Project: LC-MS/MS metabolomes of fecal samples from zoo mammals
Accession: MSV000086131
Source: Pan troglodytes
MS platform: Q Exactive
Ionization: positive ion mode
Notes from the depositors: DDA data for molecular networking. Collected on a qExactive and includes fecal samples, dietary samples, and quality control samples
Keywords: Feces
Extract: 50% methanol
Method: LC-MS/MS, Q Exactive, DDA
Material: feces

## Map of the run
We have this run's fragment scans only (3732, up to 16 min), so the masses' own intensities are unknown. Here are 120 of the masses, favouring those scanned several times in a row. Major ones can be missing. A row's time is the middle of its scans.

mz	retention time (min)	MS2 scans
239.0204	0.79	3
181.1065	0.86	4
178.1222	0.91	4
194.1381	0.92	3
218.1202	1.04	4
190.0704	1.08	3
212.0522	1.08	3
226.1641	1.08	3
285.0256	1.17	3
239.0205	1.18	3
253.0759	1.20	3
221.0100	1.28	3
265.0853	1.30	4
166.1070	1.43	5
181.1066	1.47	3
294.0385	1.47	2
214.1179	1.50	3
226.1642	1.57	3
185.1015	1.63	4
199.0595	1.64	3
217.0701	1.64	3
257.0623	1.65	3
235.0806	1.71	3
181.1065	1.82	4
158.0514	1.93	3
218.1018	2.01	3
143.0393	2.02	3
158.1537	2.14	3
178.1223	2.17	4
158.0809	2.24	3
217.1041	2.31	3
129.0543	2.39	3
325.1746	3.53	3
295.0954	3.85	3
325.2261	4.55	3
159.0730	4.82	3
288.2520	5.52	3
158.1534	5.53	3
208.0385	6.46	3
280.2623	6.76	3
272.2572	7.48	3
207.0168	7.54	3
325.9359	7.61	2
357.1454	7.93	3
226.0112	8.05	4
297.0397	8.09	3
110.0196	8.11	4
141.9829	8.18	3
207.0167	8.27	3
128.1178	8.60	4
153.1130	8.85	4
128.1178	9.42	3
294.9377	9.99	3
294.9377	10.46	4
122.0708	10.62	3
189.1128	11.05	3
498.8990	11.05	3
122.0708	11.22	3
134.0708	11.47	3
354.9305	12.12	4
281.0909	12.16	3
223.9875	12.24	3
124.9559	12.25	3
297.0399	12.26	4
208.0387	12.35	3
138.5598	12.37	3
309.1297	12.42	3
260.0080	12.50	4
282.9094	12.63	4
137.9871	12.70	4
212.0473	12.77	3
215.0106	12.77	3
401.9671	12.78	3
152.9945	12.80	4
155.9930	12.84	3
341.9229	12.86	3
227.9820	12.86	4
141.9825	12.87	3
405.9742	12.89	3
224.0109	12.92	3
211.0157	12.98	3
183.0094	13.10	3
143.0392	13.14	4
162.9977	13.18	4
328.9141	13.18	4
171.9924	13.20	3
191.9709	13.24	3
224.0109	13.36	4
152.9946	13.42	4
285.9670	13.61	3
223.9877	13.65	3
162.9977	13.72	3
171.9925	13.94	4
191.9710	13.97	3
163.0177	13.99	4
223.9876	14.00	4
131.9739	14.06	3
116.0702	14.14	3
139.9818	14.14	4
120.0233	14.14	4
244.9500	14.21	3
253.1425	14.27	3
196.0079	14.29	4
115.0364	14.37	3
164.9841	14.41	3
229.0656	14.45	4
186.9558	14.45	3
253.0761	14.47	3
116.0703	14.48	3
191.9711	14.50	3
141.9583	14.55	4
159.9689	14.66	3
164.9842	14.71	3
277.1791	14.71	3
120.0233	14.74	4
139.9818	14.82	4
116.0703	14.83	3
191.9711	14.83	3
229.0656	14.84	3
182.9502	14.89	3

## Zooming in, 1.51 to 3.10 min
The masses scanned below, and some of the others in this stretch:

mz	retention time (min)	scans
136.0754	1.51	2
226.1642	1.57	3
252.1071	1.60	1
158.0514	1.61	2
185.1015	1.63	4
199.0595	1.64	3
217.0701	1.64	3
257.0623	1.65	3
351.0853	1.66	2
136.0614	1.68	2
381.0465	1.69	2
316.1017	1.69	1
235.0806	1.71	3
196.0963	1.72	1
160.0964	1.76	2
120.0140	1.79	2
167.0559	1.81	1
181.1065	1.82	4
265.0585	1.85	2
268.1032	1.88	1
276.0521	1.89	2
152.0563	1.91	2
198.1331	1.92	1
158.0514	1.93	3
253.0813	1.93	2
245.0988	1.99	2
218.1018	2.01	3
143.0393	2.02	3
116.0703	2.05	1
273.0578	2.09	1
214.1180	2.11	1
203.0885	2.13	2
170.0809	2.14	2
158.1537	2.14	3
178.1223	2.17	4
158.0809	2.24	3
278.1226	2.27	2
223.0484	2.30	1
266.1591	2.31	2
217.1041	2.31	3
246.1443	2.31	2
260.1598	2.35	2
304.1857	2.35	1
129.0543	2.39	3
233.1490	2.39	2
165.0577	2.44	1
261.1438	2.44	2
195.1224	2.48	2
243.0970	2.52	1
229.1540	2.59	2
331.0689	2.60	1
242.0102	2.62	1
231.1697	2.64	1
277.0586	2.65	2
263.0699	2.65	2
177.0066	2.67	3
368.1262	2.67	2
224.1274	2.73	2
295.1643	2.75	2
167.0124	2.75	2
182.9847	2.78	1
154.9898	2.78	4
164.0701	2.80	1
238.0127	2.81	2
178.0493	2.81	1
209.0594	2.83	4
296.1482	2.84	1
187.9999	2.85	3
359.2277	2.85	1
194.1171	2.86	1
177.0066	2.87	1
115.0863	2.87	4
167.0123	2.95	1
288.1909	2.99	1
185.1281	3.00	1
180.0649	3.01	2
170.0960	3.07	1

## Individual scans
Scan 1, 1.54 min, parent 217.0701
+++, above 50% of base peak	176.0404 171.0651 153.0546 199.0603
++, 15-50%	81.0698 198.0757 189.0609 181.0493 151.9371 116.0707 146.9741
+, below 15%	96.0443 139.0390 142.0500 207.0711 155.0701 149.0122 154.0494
Tentative composition C9H13O6+. Estimated probability 0.70.
Peak formulas, by exact mass: 81.0698 = C6H9+ (loss of C3H4O6); 139.0390 = C7H7O3+ (loss of C2H6O3); 153.0546 = C8H9O3+ (loss of CH2O2 + H2O); 155.0701 = C8H11O3+ (loss of CH2O3); 171.0651 = C8H11O4+ (loss of CH2O2); 181.0493 = C9H9O4+ (loss of 2 H2O); 199.0603 = C9H11O5+ (loss of H2O)

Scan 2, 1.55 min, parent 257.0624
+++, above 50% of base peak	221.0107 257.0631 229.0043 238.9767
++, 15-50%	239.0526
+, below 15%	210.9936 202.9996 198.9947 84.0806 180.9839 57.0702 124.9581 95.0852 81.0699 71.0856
Losses from the precursor: H2O to 239.0526. No confident formula. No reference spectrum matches.

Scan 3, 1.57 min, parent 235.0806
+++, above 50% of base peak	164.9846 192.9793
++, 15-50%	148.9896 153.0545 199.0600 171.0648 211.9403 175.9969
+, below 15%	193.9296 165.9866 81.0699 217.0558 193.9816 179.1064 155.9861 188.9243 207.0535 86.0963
Losses from the precursor: 2 H2O to 199.0600, CH2O2 + H2O to 171.0648. Low-mass fragments fit 81.0699 C6H9+. No confident formula. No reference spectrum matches.

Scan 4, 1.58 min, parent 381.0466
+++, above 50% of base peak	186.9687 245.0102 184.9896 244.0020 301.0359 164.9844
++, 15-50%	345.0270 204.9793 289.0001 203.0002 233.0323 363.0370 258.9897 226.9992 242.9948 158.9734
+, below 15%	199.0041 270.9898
Reads as iron adduct ion (FeC12H21O10+). Estimated probability 0.85.

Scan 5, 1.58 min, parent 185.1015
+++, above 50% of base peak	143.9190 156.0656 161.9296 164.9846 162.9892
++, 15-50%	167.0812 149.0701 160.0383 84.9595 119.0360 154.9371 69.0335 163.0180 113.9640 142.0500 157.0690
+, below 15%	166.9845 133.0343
Tentative composition C6H17O6+. This ion alone may not settle the call. Some main peaks are unassigned, so the spectrum may be mixed.

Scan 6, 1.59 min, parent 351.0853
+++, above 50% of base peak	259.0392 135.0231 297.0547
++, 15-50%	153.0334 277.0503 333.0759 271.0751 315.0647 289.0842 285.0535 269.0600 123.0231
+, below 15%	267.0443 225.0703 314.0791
Losses from the precursor: H2O to 333.0759, 2 H2O to 315.0647, 3 H2O to 297.0547. Candidate ion formulas, none certain: C20H15O6+, score 0.88. Assuming C20H15O6+: fragments: 333.0759 C20H13O5+, 315.0647 C20H11O4+, 277.0503 C17H9O4+, 271.0751 C19H11O2+. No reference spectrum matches.

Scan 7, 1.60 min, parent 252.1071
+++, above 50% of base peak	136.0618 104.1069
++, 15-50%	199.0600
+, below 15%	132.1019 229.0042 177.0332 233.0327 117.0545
[M+H]+ of C10H13N5O3; probably Deoxyadenosine, Nc1ncnc2c1ncn2C1CC(O)C(CO)O1 or a near isomer.

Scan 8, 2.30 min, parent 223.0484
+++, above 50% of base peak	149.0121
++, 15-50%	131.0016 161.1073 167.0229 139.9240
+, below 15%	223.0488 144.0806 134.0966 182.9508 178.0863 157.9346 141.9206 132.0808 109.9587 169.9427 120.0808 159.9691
Reads as metal adduct ion. Estimated probability 0.50.

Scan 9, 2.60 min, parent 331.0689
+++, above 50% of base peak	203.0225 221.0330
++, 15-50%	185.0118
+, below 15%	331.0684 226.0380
Losses from the precursor: C6H10O4 to 185.0118. Candidate ion formulas, none certain: C11H15N4O6S+, score 0.33. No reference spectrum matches.

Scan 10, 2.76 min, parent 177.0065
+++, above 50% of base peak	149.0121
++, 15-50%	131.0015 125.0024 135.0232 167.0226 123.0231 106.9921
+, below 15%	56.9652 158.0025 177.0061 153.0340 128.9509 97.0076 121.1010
Reads as calcium adduct ion (CaC5H8NO2Na+). Estimated probability 0.93.

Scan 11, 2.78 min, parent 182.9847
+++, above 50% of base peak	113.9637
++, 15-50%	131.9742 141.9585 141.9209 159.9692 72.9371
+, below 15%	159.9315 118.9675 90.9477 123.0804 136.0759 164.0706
Reads as inorganic or metal-containing ion. Estimated probability 0.80.

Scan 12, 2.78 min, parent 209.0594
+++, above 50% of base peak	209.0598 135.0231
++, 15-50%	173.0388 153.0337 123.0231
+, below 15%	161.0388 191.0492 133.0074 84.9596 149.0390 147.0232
Losses from the precursor: H2O to 191.0492, 2 H2O to 173.0388. Candidate ion formulas, none certain: C14H9O2+, score 0.87. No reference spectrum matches.

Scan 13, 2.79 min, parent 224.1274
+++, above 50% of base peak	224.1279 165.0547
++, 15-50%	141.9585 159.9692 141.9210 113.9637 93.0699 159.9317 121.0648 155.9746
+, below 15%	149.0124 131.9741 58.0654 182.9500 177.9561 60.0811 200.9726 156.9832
Tentative composition C12H18NO3+. This scan alone may not settle the call.

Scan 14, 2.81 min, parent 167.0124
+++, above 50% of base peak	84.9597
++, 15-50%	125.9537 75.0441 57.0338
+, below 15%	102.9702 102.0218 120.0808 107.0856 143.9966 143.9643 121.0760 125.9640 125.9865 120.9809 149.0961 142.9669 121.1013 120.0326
Reads as inorganic or metal-containing ion. This scan alone may not settle the call. Estimated probability 0.78.

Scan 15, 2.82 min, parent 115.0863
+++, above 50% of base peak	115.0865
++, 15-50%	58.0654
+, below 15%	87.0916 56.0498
Tentatively 1,3-Dimethyl-2-imidazolidinone, CN1CCN(C)C1=O (C5H10N2O, [M+H]+). Estimated probability 0.68.
Peak formulas, by exact mass: 56.0498 = C3H6N+ (loss of C2H5NO); 58.0654 = C3H8N+ (loss of C2H3NO); 87.0916 = C4H11N2+ (loss of CO); 115.0865 = C5H11N2O+ precursor
Chance of each structure for C5H10N2O [M+H]+: 1,3-Dimethyl-2-imidazolidinone, CN1CCN(C)C1=O 68%; 1-methylpiperazin-2-one, CN1CCNCC1=O 7%; none of these 25%

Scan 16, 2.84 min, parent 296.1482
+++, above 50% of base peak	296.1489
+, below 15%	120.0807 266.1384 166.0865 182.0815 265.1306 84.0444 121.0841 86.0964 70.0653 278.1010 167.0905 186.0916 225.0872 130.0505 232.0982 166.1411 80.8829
Losses from the precursor: CH2O to 266.1384. Candidate ion formulas, none certain: C15H22NO5+, score 0.78. Assuming C15H22NO5+: fragments: 266.1384 C14H20NO4+, 186.0916 C12H12NO+, 182.0815 C9H12NO3+, 166.0865 C9H12NO2+, 130.0505 C5H8NO3+, 120.0807 C8H10N+, 86.0964 C5H12N+, 84.0444 C4H6NO+, 70.0653 C4H8N+. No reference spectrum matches.

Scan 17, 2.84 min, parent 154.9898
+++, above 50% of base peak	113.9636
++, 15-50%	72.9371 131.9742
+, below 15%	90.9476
Reads as inorganic or metal-containing ion. Estimated probability 0.80.

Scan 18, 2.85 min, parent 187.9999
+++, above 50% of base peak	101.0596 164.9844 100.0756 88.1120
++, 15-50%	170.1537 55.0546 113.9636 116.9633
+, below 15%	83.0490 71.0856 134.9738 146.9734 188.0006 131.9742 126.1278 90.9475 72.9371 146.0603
Reads as iron adduct ion (FeC5H10NO3+). Estimated probability 0.87.

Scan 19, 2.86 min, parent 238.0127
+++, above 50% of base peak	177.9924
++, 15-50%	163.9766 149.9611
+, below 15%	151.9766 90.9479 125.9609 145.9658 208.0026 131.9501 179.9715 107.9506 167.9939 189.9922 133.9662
Reads as inorganic or metal-containing ion. Estimated probability 0.80.

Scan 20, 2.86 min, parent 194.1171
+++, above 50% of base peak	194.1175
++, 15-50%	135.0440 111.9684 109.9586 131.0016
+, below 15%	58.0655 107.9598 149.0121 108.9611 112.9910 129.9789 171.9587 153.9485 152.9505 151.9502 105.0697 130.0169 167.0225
Tentative composition C11H16NO2+.

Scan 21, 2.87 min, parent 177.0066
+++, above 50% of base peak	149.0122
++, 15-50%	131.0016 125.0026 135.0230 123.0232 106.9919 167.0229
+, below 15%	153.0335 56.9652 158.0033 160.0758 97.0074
Reads as calcium adduct ion (CaC5H8NO2Na+). Estimated probability 0.93.

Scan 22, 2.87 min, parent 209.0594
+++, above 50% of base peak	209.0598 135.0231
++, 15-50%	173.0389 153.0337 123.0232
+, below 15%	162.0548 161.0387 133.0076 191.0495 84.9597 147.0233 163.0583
Reads as calcium adduct ion (CaC8H13N2O2+). Estimated probability 0.83.

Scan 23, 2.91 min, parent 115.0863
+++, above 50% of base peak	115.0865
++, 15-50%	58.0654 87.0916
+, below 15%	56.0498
Tentatively 1,3-Dimethyl-2-imidazolidinone, CN1CCN(C)C1=O (C5H10N2O, [M+H]+). Estimated probability 0.68.
Peak formulas, by exact mass: 56.0498 = C3H6N+ (loss of C2H5NO); 58.0654 = C3H8N+ (loss of C2H3NO); 87.0916 = C4H11N2+ (loss of CO); 115.0865 = C5H11N2O+ precursor
Chance of each structure for C5H10N2O [M+H]+: 1,3-Dimethyl-2-imidazolidinone, CN1CCN(C)C1=O 68%; 1-methylpiperazin-2-one, CN1CCNCC1=O 7%; none of these 25%

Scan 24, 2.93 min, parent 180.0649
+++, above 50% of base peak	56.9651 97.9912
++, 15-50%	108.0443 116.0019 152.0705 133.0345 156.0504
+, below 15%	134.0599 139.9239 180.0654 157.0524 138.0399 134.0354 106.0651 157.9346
The ion is C9H10NO3+. Some main peaks are unassigned, so the spectrum may be mixed.

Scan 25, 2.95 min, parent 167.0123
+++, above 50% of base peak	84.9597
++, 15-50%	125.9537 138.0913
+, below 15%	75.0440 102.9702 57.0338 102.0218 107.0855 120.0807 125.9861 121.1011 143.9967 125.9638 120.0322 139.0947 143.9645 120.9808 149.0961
Reads as inorganic or metal-containing ion. This scan alone may not settle the call. Estimated probability 0.78.

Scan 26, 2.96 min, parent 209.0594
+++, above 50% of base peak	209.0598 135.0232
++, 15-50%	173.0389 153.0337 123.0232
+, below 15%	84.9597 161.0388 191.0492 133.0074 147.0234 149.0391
Tentative composition C14H9O2+. This scan alone may not settle the call. Estimated probability 0.52.

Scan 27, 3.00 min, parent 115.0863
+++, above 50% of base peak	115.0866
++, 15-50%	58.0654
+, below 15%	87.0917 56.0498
Tentatively 1,3-Dimethyl-2-imidazolidinone, CN1CCN(C)C1=O (C5H10N2O, [M+H]+). Estimated probability 0.68.
Peak formulas, by exact mass: 56.0498 = C3H6N+ (loss of C2H5NO); 58.0654 = C3H8N+ (loss of C2H3NO); 87.0917 = C4H11N2+ (loss of CO); 115.0866 = C5H11N2O+ precursor
Chance of each structure for C5H10N2O [M+H]+: 1,3-Dimethyl-2-imidazolidinone, CN1CCN(C)C1=O 68%; 1-methylpiperazin-2-one, CN1CCNCC1=O 7%; none of these 25%

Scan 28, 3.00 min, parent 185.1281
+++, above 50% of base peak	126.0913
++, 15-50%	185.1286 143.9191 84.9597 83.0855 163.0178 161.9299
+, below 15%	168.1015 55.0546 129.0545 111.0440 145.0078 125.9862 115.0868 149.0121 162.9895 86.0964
Tentative composition C9H17N2O2+. Estimated probability 0.60.
Peak formulas, by exact mass: 55.0546 = C4H7+ (loss of C5H10N2O2); 83.0855 = C6H11+ (loss of C3H6N2O2); 86.0964 = C5H12N+ (loss of C4H5NO2); 111.0440 = C6H7O2+ (loss of C3H10N2); 115.0868 = C5H11N2O+ (loss of C4H6O); 126.0913 = C7H12NO+ (loss of C2H5NO); 168.1015 = C9H14NO2+ (loss of NH3); 185.1286 = C9H17N2O2+ precursor

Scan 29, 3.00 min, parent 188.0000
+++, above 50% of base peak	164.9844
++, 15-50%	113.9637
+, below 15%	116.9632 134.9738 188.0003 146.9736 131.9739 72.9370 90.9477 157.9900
Reads as inorganic or metal-containing ion. Estimated probability 0.80.

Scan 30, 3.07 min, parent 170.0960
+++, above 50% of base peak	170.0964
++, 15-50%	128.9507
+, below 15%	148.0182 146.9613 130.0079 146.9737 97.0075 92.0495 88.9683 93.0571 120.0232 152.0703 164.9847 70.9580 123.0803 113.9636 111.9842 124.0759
Tentative composition C12H12N+.

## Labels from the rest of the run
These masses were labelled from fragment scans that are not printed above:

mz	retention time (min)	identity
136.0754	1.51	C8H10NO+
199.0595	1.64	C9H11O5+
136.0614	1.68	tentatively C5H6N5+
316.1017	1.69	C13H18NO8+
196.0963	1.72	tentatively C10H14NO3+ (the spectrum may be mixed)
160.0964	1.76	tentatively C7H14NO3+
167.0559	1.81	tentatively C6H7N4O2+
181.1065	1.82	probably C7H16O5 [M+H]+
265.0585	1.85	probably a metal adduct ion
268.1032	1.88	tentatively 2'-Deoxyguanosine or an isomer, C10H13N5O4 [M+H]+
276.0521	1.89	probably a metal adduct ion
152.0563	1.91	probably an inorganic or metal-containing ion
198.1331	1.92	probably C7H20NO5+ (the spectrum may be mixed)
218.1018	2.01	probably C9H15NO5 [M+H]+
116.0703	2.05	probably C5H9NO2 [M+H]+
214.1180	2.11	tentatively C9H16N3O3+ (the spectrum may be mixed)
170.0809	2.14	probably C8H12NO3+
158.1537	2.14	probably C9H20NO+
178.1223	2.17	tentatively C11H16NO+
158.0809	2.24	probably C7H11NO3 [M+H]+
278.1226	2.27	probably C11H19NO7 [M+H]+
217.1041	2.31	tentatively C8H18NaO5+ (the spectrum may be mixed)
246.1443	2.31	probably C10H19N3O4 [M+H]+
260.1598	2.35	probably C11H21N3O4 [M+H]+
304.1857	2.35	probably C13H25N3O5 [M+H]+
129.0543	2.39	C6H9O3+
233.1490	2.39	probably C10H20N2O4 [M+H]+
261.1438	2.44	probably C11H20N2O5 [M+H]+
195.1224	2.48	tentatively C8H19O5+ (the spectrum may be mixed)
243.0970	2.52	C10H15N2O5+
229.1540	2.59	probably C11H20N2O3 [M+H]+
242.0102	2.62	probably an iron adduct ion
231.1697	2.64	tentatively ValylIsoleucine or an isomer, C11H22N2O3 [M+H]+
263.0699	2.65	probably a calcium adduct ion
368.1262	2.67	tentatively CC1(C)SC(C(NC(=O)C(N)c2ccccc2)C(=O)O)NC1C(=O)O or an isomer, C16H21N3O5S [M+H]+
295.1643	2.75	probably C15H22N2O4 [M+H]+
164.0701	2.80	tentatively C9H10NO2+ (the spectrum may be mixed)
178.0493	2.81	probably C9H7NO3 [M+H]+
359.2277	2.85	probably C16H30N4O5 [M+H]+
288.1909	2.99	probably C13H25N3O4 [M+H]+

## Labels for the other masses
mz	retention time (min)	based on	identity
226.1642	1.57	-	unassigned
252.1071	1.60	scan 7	likely Deoxyadenosine or an isomer, C10H13N5O3 [M+H]+
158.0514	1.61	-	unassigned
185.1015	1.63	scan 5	tentatively C6H17O6+ (the spectrum may be mixed)
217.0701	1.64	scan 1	tentatively C9H13O6+
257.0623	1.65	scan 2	unassigned
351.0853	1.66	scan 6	unassigned
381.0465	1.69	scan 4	probably an iron adduct ion
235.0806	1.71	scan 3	unassigned
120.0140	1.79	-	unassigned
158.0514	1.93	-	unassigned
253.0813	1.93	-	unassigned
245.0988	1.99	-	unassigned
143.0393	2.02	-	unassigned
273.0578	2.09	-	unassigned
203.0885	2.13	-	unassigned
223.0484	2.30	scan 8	probably a metal adduct ion
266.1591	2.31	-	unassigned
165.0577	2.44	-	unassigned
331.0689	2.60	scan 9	unassigned
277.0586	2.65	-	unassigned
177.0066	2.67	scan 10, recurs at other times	probably a calcium adduct ion (perhaps background, or a peak's tail)
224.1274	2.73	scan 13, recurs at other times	tentatively C12H18NO3+ (perhaps background, or a peak's tail)
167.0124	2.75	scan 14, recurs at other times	probably an inorganic or metal-containing ion (perhaps background, or a peak's tail)
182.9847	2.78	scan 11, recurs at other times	probably an inorganic or metal-containing ion (perhaps background, or a peak's tail)
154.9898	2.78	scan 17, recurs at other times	probably an inorganic or metal-containing ion (perhaps background, or a peak's tail)
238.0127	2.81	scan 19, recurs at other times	probably an inorganic or metal-containing ion (perhaps background, or a peak's tail)
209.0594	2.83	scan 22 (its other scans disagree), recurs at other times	probably a calcium adduct ion (perhaps background, or a peak's tail)
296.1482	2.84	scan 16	unassigned
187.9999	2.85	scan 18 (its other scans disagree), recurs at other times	probably an iron adduct ion (perhaps background, or a peak's tail)
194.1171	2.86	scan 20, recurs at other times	tentatively C11H16NO2+ (perhaps background, or a peak's tail)
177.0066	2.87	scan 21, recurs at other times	probably a calcium adduct ion (perhaps background, or a peak's tail)
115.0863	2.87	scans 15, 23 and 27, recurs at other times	tentatively 1,3-Dimethyl-2-imidazolidinone, C5H10N2O [M+H]+ (perhaps background, or a peak's tail)
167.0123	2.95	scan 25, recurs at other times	probably an inorganic or metal-containing ion (perhaps background, or a peak's tail)
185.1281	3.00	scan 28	tentatively C9H17N2O2+
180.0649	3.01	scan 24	probably C9H10NO3+ (the spectrum may be mixed)
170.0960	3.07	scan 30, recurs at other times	tentatively C12H12N+ (perhaps background, or a peak's tail)